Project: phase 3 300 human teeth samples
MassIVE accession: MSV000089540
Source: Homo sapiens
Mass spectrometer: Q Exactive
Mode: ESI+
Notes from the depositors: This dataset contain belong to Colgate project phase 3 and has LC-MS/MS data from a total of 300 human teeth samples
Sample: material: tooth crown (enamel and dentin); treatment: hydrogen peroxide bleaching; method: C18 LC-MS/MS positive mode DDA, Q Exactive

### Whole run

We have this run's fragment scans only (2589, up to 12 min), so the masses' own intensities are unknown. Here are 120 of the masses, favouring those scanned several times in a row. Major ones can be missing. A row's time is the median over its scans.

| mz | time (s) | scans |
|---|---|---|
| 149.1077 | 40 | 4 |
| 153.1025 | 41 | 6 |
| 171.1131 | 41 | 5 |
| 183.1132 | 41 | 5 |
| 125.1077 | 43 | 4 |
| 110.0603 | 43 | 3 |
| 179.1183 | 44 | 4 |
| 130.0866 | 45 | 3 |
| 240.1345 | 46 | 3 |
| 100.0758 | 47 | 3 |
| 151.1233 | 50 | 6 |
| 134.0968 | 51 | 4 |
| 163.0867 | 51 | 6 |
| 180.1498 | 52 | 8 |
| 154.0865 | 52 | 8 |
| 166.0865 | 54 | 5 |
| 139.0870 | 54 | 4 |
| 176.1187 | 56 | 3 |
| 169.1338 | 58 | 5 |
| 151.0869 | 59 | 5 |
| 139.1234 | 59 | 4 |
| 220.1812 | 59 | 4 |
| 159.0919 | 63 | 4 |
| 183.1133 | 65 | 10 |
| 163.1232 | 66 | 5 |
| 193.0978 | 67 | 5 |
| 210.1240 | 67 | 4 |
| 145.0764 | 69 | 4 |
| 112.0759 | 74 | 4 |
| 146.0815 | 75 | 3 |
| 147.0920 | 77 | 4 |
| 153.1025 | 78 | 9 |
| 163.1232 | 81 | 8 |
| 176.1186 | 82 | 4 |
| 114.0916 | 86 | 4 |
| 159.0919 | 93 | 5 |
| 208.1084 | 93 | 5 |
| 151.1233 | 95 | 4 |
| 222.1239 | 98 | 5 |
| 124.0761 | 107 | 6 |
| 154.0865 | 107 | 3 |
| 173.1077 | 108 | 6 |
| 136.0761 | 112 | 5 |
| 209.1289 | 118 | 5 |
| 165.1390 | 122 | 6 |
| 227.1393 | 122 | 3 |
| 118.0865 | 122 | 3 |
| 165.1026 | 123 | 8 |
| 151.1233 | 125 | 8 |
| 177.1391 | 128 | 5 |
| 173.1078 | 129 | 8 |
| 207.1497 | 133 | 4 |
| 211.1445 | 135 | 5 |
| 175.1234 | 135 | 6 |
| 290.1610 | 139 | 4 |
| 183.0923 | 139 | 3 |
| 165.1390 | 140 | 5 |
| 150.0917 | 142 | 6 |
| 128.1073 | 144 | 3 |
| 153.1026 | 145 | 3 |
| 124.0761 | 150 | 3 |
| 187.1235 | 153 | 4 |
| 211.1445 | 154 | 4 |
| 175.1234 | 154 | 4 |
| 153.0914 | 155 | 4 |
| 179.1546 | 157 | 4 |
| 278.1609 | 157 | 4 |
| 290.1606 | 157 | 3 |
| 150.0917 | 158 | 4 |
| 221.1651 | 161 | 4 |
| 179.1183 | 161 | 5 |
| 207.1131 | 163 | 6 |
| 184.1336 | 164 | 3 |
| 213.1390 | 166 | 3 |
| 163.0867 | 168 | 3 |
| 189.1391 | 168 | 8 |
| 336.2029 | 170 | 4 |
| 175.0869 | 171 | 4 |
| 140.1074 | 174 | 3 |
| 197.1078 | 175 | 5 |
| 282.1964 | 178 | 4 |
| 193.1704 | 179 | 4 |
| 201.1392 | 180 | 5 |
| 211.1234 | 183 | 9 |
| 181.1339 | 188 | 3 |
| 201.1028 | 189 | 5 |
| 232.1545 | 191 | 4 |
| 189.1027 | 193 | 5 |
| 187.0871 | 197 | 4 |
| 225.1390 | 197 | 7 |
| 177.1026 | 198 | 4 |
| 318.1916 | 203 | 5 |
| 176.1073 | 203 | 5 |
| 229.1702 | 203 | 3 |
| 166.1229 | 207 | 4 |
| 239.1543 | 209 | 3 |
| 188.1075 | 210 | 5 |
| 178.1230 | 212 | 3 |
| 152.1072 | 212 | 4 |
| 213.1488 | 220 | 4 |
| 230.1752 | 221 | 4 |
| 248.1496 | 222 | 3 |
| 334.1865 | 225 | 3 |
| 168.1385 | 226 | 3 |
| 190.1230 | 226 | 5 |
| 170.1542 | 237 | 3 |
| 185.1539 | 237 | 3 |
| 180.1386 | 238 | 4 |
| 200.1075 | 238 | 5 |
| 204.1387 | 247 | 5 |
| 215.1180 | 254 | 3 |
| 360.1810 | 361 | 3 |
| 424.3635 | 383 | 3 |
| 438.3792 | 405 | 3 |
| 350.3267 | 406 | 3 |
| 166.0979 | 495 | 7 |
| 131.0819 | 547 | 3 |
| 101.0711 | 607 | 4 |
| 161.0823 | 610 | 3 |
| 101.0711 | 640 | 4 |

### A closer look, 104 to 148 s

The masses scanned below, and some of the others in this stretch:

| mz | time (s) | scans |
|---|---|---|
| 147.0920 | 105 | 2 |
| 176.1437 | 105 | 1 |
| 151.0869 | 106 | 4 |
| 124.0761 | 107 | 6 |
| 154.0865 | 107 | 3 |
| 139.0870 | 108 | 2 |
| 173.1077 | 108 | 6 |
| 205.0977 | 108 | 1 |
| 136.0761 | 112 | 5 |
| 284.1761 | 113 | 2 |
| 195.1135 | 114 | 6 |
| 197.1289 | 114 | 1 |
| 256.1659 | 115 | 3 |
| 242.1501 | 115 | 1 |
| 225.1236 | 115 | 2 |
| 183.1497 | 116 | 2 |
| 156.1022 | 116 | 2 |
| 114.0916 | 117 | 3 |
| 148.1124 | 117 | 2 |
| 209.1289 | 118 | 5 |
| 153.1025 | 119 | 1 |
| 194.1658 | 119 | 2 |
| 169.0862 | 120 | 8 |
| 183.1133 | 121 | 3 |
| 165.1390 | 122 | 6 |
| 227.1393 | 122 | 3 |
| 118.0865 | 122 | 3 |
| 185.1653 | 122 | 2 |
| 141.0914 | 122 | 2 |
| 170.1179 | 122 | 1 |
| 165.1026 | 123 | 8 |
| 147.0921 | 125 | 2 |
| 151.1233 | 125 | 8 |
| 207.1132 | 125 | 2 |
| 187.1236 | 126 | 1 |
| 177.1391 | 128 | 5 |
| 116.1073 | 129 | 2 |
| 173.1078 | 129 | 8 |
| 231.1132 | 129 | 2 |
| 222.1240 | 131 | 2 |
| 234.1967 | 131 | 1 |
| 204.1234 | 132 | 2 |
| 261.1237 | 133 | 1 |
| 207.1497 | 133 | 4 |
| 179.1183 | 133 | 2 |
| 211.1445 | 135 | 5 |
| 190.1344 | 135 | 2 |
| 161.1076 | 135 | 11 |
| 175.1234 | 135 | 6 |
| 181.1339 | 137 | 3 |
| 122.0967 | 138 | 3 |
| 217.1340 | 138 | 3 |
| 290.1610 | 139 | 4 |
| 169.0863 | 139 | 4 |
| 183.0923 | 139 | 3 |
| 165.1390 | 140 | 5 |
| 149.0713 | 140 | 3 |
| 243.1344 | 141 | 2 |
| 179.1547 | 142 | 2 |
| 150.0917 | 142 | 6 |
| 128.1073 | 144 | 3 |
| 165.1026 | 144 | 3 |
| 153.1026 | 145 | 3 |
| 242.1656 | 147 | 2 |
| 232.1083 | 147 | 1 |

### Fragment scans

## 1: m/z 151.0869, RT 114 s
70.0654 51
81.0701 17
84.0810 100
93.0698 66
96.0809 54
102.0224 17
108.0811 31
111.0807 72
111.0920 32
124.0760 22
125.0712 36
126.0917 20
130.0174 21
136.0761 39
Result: The ion is C8H11N2O+.
Annotated peaks: 125.0712 = C6H9N2O+ (C2H2 lost) | 124.0760 = C7H10NO+ (HCN lost) | 111.0807 = C7H11O+ (CN2 lost) | 108.0811 = C7H10N+ (HNCO lost) | 96.0809 = C6H10N+ (C2HNO lost) | 93.0698 = C7H9+ (CH2N2O lost) | 84.0810 = C5H10N+ (C3HNO lost) | 81.0701 = C6H9+ (C2H2N2O lost) | 70.0654 = C4H8N+ (C4H3NO lost)

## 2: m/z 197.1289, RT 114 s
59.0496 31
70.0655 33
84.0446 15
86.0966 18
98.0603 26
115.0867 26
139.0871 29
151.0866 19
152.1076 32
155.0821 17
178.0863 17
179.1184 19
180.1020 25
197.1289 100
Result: Tentative composition C10H17N2O2+.
Annotated peaks: 197.1289 = C10H17N2O2+ precursor | 180.1020 = C10H14NO2+ (NH3 lost) | 179.1184 = C10H15N2O+ (H2O lost) | 155.0821 = C7H11N2O2+ (C3H6 lost) | 152.1076 = C9H14NO+ (CH3NO lost) | 151.0866 = C8H11N2O+ (C2H6O lost) | 139.0871 = C7H11N2O+ (C3H6O lost) | 115.0867 = C5H11N2O+ (C5H6O lost) | 98.0603 = C5H8NO+ (C5H9NO lost) | 86.0966 = C5H12N+ | 84.0446 = C4H6NO+ | 70.0655 = C4H8N+ | 59.0496 = C3H7O+

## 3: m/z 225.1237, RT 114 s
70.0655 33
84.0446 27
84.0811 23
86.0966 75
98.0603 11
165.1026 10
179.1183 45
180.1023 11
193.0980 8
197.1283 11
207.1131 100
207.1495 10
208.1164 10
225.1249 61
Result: Ion C11H17N2O3+, likely [M+H]+ of C11H16N2O3; structure open.
Annotated peaks: 225.1249 = C11H17N2O3+ precursor | 207.1131 = C11H15N2O2+ (H2O lost) | 197.1283 = C10H17N2O2+ (CO lost) | 193.0980 = C10H13N2O2+ (CH4O lost) | 180.1023 = C10H14NO2+ (CH3NO lost) | 179.1183 = C10H15N2O+ (CH2O2 lost) | 165.1026 = C9H13N2O+ (C2H4O2 lost) | 98.0603 = C5H8NO+ | 86.0966 = C5H12N+ | 84.0811 = C5H10N+ | 84.0446 = C4H6NO+ | 70.0655 = C4H8N+

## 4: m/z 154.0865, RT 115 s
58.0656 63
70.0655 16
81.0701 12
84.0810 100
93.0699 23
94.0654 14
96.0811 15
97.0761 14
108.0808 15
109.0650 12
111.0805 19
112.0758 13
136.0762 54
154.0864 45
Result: The ion is C8H12NO2+.
Annotated peaks: 154.0864 = C8H12NO2+ precursor | 136.0762 = C8H10NO+ (H2O lost) | 112.0758 = C6H10NO+ (C2H2O lost) | 111.0805 = C7H11O+ (HNCO lost) | 109.0650 = C7H9O+ (CH3NO lost) | 108.0808 = C7H10N+ (CH2O2 lost) | 96.0811 = C6H10N+ (C2H2O2 lost) | 94.0654 = C6H8N+ (C2H4O2 lost) | 93.0699 = C7H9+ (CH3NO2 lost) | 84.0810 = C5H10N+ (C3H2O2 lost) | 81.0701 = C6H9+ (C2H3NO2 lost) | 70.0655 = C4H8N+ (C4H4O2 lost) | 58.0656 = C3H8N+ (C5H4O2 lost)

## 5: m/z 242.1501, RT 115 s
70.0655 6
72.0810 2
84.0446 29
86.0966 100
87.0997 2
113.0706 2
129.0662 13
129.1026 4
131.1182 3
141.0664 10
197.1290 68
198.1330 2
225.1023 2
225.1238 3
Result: Tentatively CC(C)CC1NC(=O)C(CCC(N)=O)NC1=O or a related isomer (C11H19N3O3, [M+H]+).
Annotated peaks: 197.1290 = C10H17N2O2+ (CH3NO lost) | 141.0664 = C6H9N2O2+ | 129.1026 = C6H13N2O+ | 129.0662 = C5H9N2O2+ | 86.0966 = C5H12N+ | 84.0446 = C4H6NO+ | 70.0655 = C4H8N+

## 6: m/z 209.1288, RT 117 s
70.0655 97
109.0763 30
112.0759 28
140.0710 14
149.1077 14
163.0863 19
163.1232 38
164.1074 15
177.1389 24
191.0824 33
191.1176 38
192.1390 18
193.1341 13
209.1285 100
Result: The ion is C11H17N2O2+.
Annotated peaks: 209.1285 = C11H17N2O2+ precursor | 191.1176 = C11H15N2O+ (H2O lost) | 164.1074 = C10H14NO+ (CH3NO lost) | 163.1232 = C10H15N2+ (CH2O2 lost) | 163.0863 = C9H11N2O+ (C2H6O lost) | 149.1077 = C9H13N2+ (C2H4O2 lost) | 140.0710 = C7H10NO2+ (C4H7N lost) | 112.0759 = C6H10NO+ (C5H7NO lost) | 109.0763 = C6H9N2+ | 70.0655 = C4H8N+

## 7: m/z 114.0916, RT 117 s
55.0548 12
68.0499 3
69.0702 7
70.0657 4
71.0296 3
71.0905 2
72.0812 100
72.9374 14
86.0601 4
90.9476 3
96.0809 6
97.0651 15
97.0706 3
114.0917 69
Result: The ion is C6H12NO+.
Annotated peaks: 114.0917 = C6H12NO+ precursor | 97.0651 = C6H9O+ (NH3 lost) | 96.0809 = C6H10N+ (H2O lost) | 86.0601 = C4H8NO+ (C2H4 lost) | 72.0812 = C4H10N+ (C2H2O lost) | 69.0702 = C5H9+ (CH3NO lost) | 55.0548 = C4H7+ (C2H5NO lost)

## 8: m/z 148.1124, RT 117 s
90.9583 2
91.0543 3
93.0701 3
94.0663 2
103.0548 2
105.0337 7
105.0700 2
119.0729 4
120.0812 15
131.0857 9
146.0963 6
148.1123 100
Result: The ion is C10H14N+.
Annotated peaks: 148.1123 = C10H14N+ precursor | 131.0857 = C10H11+ (NH3 lost) | 120.0812 = C8H10N+ (C2H4 lost) | 119.0729 = C8H9N+• | 105.0700 = C8H9+ (C2H5N lost) | 103.0548 = C8H7+ (C2H7N lost) | 94.0663 = C6H8N+ (C4H6 lost) | 93.0701 = C7H9+ (C3H5N lost) | 91.0543 = C7H7+ (C3H7N lost)

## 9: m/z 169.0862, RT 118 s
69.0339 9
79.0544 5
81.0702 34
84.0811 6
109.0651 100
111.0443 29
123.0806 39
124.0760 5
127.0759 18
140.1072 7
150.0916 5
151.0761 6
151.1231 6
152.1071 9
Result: The ion is C9H13O3+. May be an in-source fragment.
Annotated peaks: 151.0761 = C9H11O2+ (H2O lost) | 127.0759 = C7H11O2+ (C2H2O lost) | 123.0806 = C8H11O+ (CH2O2 lost) | 111.0443 = C6H7O2+ (C3H6O lost) | 109.0651 = C7H9O+ (C2H4O2 lost) | 81.0702 = C6H9+ (C3H4O3 lost) | 79.0544 = C6H7+ (C3H6O3 lost) | 69.0339 = C4H5O+

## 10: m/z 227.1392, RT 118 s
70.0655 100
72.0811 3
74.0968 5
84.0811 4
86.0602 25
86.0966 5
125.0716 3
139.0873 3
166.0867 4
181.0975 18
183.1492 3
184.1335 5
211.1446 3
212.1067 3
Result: Ion C11H19N2O3+, likely [M+H]+ of C11H18N2O3; structure open.
Annotated peaks: 184.1335 = C10H18NO2+ (HNCO lost) | 181.0975 = C9H13N2O2+ (C2H6O lost) | 166.0867 = C9H12NO2+ (C2H7NO lost) | 86.0966 = C5H12N+ | 86.0602 = C4H8NO+ | 74.0968 = C4H12N+ | 70.0655 = C4H8N+

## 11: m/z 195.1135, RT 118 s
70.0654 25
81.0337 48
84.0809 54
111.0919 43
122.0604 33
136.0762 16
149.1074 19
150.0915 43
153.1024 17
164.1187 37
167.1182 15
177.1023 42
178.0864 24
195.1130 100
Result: Tentative composition C10H15N2O2+.
Annotated peaks: 195.1130 = C10H15N2O2+ precursor | 178.0864 = C10H12NO2+ (NH3 lost) | 177.1023 = C10H13N2O+ (H2O lost) | 167.1182 = C9H15N2O+ (CO lost) | 153.1024 = C8H13N2O+ (C2H2O lost) | 150.0915 = C9H12NO+ (CH3NO lost) | 149.1074 = C9H13N2+ (CH2O2 lost) | 136.0762 = C8H10NO+ (C2H5NO lost) | 122.0604 = C7H8NO+ (C3H7NO lost) | 111.0919 = C6H11N2+ (C4H4O2 lost) | 84.0809 = C5H10N+ | 81.0337 = C5H5O+ | 70.0654 = C4H8N+

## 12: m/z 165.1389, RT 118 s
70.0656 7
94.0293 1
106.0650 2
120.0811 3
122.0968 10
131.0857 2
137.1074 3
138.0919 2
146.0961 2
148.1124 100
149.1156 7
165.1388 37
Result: The ion is C10H17N2+.
Annotated peaks: 165.1388 = C10H17N2+ precursor | 148.1124 = C10H14N+ (NH3 lost) | 122.0968 = C8H12N+ (C2H5N lost) | 70.0656 = C4H8N+ (C6H9N lost)

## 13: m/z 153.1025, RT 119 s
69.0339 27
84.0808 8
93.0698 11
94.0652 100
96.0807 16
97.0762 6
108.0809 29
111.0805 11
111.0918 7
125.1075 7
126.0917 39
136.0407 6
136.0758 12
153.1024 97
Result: The ion is C8H13N2O+.
Annotated peaks: 153.1024 = C8H13N2O+ precursor | 136.0758 = C8H10NO+ (NH3 lost) | 126.0917 = C7H12NO+ (HCN lost) | 125.1075 = C7H13N2+ (CO lost) | 111.0918 = C6H11N2+ (C2H2O lost) | 111.0805 = C7H11O+ (CH2N2 lost) | 108.0809 = C7H10N+ (CH3NO lost) | 97.0762 = C5H9N2+ (C3H4O lost) | 96.0807 = C6H10N+ (C2H3NO lost) | 94.0652 = C6H8N+ (C2H5NO lost) | 93.0698 = C7H9+ (CH4N2O lost) | 84.0808 = C5H10N+ (C3H3NO lost) | 69.0339 = C4H5O+ (C4H8N2 lost)

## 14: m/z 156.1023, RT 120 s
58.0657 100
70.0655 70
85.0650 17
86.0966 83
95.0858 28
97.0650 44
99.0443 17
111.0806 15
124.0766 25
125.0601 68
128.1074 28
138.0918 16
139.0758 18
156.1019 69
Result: The ion is C8H14NO2+.
Annotated peaks: 156.1019 = C8H14NO2+ precursor | 139.0758 = C8H11O2+ (NH3 lost) | 138.0918 = C8H12NO+ (H2O lost) | 128.1074 = C7H14NO+ (CO lost) | 125.0601 = C7H9O2+ (CH5N lost) | 124.0766 = C7H10NO+ (CH4O lost) | 111.0806 = C7H11O+ (CH3NO lost) | 99.0443 = C5H7O2+ (C3H7N lost) | 97.0650 = C6H9O+ (C2H5NO lost) | 95.0858 = C7H11+ (CH3NO2 lost) | 86.0966 = C5H12N+ (C3H2O2 lost) | 85.0650 = C5H9O+ (C3H5NO lost) | 70.0655 = C4H8N+ (C4H6O2 lost) | 58.0657 = C3H8N+ (C5H6O2 lost)

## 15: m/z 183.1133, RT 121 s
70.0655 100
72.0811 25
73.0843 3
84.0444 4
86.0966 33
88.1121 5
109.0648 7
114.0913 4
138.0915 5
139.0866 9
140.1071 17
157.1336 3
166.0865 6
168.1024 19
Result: The ion is C9H15N2O2+.
Annotated peaks: 166.0865 = C9H12NO2+ (NH3 lost) | 140.1071 = C8H14NO+ (HNCO lost) | 139.0866 = C7H11N2O+ (C2H4O lost) | 138.0915 = C8H12NO+ (CH3NO lost) | 109.0648 = C7H9O+ (C2H6N2O lost) | 86.0966 = C5H12N+ (C4H3NO2 lost) | 84.0444 = C4H6NO+ (C5H9NO lost) | 72.0811 = C4H10N+ | 70.0655 = C4H8N+

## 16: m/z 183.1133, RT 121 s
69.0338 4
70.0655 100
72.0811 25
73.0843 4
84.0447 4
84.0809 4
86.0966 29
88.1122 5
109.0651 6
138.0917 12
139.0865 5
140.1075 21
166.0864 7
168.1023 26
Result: The ion is C9H15N2O2+.
Annotated peaks: 166.0864 = C9H12NO2+ (NH3 lost) | 140.1075 = C8H14NO+ (HNCO lost) | 139.0865 = C7H11N2O+ (C2H4O lost) | 138.0917 = C8H12NO+ (CH3NO lost) | 109.0651 = C7H9O+ (C2H6N2O lost) | 86.0966 = C5H12N+ (C4H3NO2 lost) | 84.0809 = C5H10N+ (C4H5NO2 lost) | 84.0447 = C4H6NO+ (C5H9NO lost) | 72.0811 = C4H10N+ | 70.0655 = C4H8N+ | 69.0338 = C4H5O+

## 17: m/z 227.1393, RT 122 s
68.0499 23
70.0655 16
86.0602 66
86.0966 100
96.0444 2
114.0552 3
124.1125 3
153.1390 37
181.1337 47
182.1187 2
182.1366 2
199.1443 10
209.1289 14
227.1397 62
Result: Ion C11H19N2O3+, likely [M+H]+ of C11H18N2O3; structure open.
Ranked candidates for C11H18N2O3 [M+H]+: CC(C)CC1NC(=O)C2C(O)CCN2C1=O: 0.27 | cyclo(L-Leu-L-4-Hyp), CC(C)CC1NC(=O)C2CC(O)CN2C1=O: 0.12 | cyclo(2-Hydroxy-Pro-Leu), CC(C)CC1NC(=O)C2(O)CCCN2C1=O: 0.09 | CCC(C)C1NC(=O)C2C(O)CCN2C1=O: 0.06 | CC(C)CC1N=C(O)C2CCC(O)N2C1=O: 0.06 | something else: 0.40
Annotated peaks: 227.1397 = C11H19N2O3+ precursor | 209.1289 = C11H17N2O2+ (H2O lost) | 199.1443 = C10H19N2O2+ (CO lost) | 181.1337 = C10H17N2O+ (CH2O2 lost) | 153.1390 = C9H17N2+ (C2H2O3 lost) | 86.0966 = C5H12N+ | 86.0602 = C4H8NO+ | 70.0655 = C4H8N+ | 68.0499 = C4H6N+

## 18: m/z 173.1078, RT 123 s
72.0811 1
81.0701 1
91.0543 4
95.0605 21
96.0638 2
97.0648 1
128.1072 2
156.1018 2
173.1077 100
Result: The ion is C11H13N2+.
Annotated peaks: 173.1077 = C11H13N2+ precursor | 95.0605 = C5H7N2+ (C6H6 lost) | 91.0543 = C7H7+ (C4H6N2 lost) | 81.0701 = C6H9+ (C5H4N2 lost)

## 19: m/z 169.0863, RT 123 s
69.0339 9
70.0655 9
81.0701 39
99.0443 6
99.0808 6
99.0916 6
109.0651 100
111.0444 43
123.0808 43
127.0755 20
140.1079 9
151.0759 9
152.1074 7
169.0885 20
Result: Ion C9H13O3+, likely [M+H]+ of C9H12O3; structure open.
Ranked candidates for C9H12O3 [M+H]+: 3-methyl-2-(3-oxobutyl)-2H-furan-5-one, CC(=O)CCC1OC(=O)C=C1C: 0.40 | 3,5-dimethyl-5-(2-oxopropyl)furan-2-one, CC(=O)CC1(C)C=C(C)C(=O)O1: 0.10 | CC(=O)CCC1=C(C)COC1=O (in silico): 0.05 | something else: 0.45
Annotated peaks: 151.0759 = C9H11O2+ (H2O lost) | 127.0755 = C7H11O2+ (C2H2O lost) | 123.0808 = C8H11O+ (CH2O2 lost) | 111.0444 = C6H7O2+ (C3H6O lost) | 109.0651 = C7H9O+ (C2H4O2 lost) | 99.0808 = C6H11O+ (C3H2O2 lost) | 99.0443 = C5H7O2+ (C4H6O lost) | 81.0701 = C6H9+ (C3H4O3 lost) | 69.0339 = C4H5O+

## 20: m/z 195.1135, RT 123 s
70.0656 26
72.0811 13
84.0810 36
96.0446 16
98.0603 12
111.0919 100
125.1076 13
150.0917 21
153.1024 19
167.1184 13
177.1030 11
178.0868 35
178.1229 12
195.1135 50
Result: Ion C10H15N2O2+, likely [M+H]+ of C10H14N2O2; structure open.
Ranked candidates for C10H14N2O2 [M+H]+: O=C1C2CCCN2C(=O)C2CCCN12: 0.09 | Laccarin, CC(O)=C1C(O)=NC2C1=NCCC2C: 0.08 | something else: 0.83
Annotated peaks: 195.1135 = C10H15N2O2+ precursor | 178.0868 = C10H12NO2+ (NH3 lost) | 177.1030 = C10H13N2O+ (H2O lost) | 167.1184 = C9H15N2O+ (CO lost) | 153.1024 = C8H13N2O+ (C2H2O lost) | 150.0917 = C9H12NO+ (CH3NO lost) | 125.1076 = C7H13N2+ (C3H2O2 lost) | 111.0919 = C6H11N2+ (C4H4O2 lost) | 98.0603 = C5H8NO+ (C5H7NO lost) | 96.0446 = C5H6NO+ (C5H9NO lost) | 84.0810 = C5H10N+ | 72.0811 = C4H10N+ | 70.0656 = C4H8N+

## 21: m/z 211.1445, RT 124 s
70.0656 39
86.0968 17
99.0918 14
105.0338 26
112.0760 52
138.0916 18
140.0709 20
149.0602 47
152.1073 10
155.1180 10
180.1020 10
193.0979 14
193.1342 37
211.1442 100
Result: Ion C11H19N2O2+, likely [M+H]+ of C11H18N2O2; structure open.
Annotated peaks: 211.1442 = C11H19N2O2+ precursor | 193.1342 = C11H17N2O+ (H2O lost) | 180.1020 = C10H14NO2+ (CH5N lost) | 155.1180 = C8H15N2O+ (C3H4O lost) | 152.1073 = C9H14NO+ (C2H5NO lost) | 140.0709 = C7H10NO2+ (C4H9N lost) | 138.0916 = C8H12NO+ (C3H7NO lost) | 112.0760 = C6H10NO+ (C5H9NO lost) | 105.0338 = C7H5O+ | 99.0918 = C5H11N2+ | 86.0968 = C5H12N+ | 70.0656 = C4H8N+

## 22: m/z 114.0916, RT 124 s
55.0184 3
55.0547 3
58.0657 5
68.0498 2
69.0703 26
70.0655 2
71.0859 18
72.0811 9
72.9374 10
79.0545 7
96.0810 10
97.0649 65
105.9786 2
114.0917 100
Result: The ion is C6H12NO+.
Annotated peaks: 114.0917 = C6H12NO+ precursor | 97.0649 = C6H9O+ (NH3 lost) | 96.0810 = C6H10N+ (H2O lost) | 79.0545 = C6H7+ (H2O + NH3 lost) | 72.0811 = C4H10N+ (C2H2O lost) | 71.0859 = C5H11+ (HNCO lost) | 69.0703 = C5H9+ (CH3NO lost) | 58.0657 = C3H8N+ (C3H4O lost) | 55.0547 = C4H7+ (C2H5NO lost) | 55.0184 = C3H3O+ (C3H9N lost)

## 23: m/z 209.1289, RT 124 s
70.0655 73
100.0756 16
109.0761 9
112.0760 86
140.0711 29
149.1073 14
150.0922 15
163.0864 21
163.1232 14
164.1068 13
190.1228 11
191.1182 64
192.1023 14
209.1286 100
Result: The ion is C11H17N2O2+.
Annotated peaks: 209.1286 = C11H17N2O2+ precursor | 192.1023 = C11H14NO2+ (NH3 lost) | 191.1182 = C11H15N2O+ (H2O lost) | 164.1068 = C10H14NO+ (CH3NO lost) | 163.1232 = C10H15N2+ (CH2O2 lost) | 163.0864 = C9H11N2O+ (C2H6O lost) | 150.0922 = C9H12NO+ (C2H5NO lost) | 149.1073 = C9H13N2+ (C2H4O2 lost) | 140.0711 = C7H10NO2+ (C4H7N lost) | 112.0760 = C6H10NO+ (C5H7NO lost) | 109.0761 = C6H9N2+ | 100.0756 = C5H10NO+ | 70.0655 = C4H8N+

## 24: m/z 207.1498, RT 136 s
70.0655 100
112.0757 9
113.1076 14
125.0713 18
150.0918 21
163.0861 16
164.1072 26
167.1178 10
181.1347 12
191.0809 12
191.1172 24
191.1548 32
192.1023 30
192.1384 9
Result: Tentative composition C12H19N2O+. A better scan would help confirm this.
Annotated peaks: 181.1347 = C10H17N2O+ (C2H2 lost) | 167.1178 = C9H15N2O+ (C3H4 lost) | 164.1072 = C10H14NO+ (C2H5N lost) | 163.0861 = C9H11N2O+ (C3H8 lost) | 150.0918 = C9H12NO+ (C3H7N lost) | 125.0713 = C6H9N2O+ (C6H10 lost) | 113.1076 = C6H13N2+ (C6H6O lost) | 112.0757 = C6H10NO+ (C6H9N lost) | 70.0655 = C4H8N+

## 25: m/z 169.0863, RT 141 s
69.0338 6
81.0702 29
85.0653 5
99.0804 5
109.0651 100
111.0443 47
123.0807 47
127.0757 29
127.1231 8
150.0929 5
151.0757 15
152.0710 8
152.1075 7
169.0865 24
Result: The ion is C9H13O3+.
Annotated peaks: 169.0865 = C9H13O3+ precursor | 151.0757 = C9H11O2+ (H2O lost) | 127.0757 = C7H11O2+ (C2H2O lost) | 123.0807 = C8H11O+ (CH2O2 lost) | 111.0443 = C6H7O2+ (C3H6O lost) | 109.0651 = C7H9O+ (C2H4O2 lost) | 99.0804 = C6H11O+ (C3H2O2 lost) | 85.0653 = C5H9O+ (C4H4O2 lost) | 81.0702 = C6H9+ (C3H4O3 lost) | 69.0338 = C4H5O+

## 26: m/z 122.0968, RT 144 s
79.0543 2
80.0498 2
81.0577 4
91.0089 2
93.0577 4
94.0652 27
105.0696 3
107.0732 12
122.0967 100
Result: The ion is C8H12N+.
Annotated peaks: 122.0967 = C8H12N+ precursor | 107.0732 = C7H9N+• | 105.0696 = C8H9+ (NH3 lost) | 94.0652 = C6H8N+ (C2H4 lost) | 93.0577 = C6H7N+• | 80.0498 = C5H6N+ (C3H6 lost) | 79.0543 = C6H7+ (C2H5N lost)

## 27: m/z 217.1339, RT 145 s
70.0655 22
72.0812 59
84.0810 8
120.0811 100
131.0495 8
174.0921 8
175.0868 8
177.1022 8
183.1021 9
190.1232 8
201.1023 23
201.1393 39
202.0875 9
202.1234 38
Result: Tentative composition C13H17N2O+.
Annotated peaks: 201.1023 = C12H13N2O+ (CH4 lost) | 190.1232 = C12H16NO+ (HCN lost) | 177.1022 = C10H13N2O+ (C3H4 lost) | 175.0868 = C10H11N2O+ (C3H6 lost) | 174.0921 = C11H12NO+ (C2H5N lost) | 131.0495 = C9H7O+ (C4H10N2 lost) | 120.0811 = C8H10N+ (C5H7NO lost) | 84.0810 = C5H10N+ | 72.0812 = C4H10N+ | 70.0655 = C4H8N+

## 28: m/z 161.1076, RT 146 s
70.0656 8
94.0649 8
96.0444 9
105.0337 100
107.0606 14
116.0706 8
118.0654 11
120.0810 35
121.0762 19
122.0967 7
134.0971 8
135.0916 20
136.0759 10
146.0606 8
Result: Tentative composition C10H13N2+. A better scan would help confirm this. Much of the strong signal is not assigned to this ion.

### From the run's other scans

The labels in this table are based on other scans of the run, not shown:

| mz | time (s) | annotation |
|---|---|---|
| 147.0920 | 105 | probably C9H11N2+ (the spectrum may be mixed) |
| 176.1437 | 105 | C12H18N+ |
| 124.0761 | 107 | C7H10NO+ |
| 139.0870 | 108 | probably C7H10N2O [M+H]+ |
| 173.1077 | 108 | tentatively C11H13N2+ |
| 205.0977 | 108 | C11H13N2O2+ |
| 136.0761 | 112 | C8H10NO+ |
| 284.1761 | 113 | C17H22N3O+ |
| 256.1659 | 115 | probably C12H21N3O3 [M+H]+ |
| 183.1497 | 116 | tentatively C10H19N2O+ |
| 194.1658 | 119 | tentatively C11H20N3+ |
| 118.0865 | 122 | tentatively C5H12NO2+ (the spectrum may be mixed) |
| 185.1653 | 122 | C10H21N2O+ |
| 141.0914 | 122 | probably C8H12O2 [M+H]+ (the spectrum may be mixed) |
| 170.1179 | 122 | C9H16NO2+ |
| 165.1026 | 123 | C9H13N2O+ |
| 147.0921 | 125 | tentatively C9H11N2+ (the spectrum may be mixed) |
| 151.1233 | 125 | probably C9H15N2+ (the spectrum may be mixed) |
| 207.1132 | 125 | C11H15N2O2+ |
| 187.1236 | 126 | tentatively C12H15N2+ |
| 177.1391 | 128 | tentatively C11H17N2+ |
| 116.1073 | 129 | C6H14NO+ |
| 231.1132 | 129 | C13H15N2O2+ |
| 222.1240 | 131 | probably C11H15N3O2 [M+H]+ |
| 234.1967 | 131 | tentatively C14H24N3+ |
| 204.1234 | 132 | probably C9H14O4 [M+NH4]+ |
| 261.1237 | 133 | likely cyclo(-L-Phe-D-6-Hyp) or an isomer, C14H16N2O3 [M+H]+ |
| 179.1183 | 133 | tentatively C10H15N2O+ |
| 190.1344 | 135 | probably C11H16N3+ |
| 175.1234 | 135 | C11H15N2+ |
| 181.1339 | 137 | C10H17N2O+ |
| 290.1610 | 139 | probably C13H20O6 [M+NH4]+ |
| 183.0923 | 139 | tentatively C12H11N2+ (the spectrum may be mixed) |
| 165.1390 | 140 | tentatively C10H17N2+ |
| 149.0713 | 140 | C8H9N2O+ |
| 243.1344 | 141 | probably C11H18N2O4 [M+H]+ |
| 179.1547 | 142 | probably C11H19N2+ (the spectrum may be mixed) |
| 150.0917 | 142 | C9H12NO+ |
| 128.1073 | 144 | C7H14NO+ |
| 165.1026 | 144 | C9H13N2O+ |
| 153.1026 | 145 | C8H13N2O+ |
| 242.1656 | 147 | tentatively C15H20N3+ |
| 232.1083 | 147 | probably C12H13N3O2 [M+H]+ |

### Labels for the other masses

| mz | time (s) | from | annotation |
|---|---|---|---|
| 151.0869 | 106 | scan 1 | C8H11N2O+ |
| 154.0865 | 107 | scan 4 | C8H12NO2+ |
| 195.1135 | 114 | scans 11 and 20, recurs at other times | probably C10H14N2O2 [M+H]+ (perhaps background, or a peak's tail) |
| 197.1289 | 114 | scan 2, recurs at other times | tentatively C10H17N2O2+ (perhaps background, or a peak's tail) |
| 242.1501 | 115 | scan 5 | tentatively CC(C)CC1NC(=O)C(CCC(N)=O)NC1=O or an isomer, C11H19N3O3 [M+H]+ |
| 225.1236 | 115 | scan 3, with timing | probably [M+H-NH3]+ of the molecule that gives 242.1501 (tentatively CC(C)CC1NC(=O)C(CCC(N)=O)NC1=O or an isomer) |
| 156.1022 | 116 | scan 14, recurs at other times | C8H14NO2+ (perhaps background, or a peak's tail) |
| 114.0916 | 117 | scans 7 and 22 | C6H12NO+ |
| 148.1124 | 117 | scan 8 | C10H14N+ |
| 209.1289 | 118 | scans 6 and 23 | C11H17N2O2+ |
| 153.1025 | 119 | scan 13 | C8H13N2O+ |
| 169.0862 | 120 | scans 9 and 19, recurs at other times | probably C9H12O3 [M+H]+ (perhaps background, or a peak's tail) |
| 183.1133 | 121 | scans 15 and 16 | C9H15N2O2+ |
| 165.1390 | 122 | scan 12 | C10H17N2+ |
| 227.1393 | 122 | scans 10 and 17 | probably C11H18N2O3 [M+H]+ |
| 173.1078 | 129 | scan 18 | C11H13N2+ |
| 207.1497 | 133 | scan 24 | tentatively C12H19N2O+ |
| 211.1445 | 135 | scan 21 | probably C11H18N2O2 [M+H]+ |
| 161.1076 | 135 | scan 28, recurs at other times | tentatively C10H13N2+ (the spectrum may be mixed) (perhaps background, or a peak's tail) |
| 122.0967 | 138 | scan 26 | C8H12N+ |
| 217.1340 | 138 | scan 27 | tentatively C13H17N2O+ |
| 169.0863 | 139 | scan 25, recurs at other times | C9H13O3+ (perhaps background, or a peak's tail) |

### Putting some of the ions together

- At 115 s, 2 masses probably come from one molecule, tentatively CC(C)CC1NC(=O)C(CCC(N)=O)NC1=O or an isomer (C11H19N3O3): 242.1501 [M+H]+ and 225.1236 [M+H-NH3]+.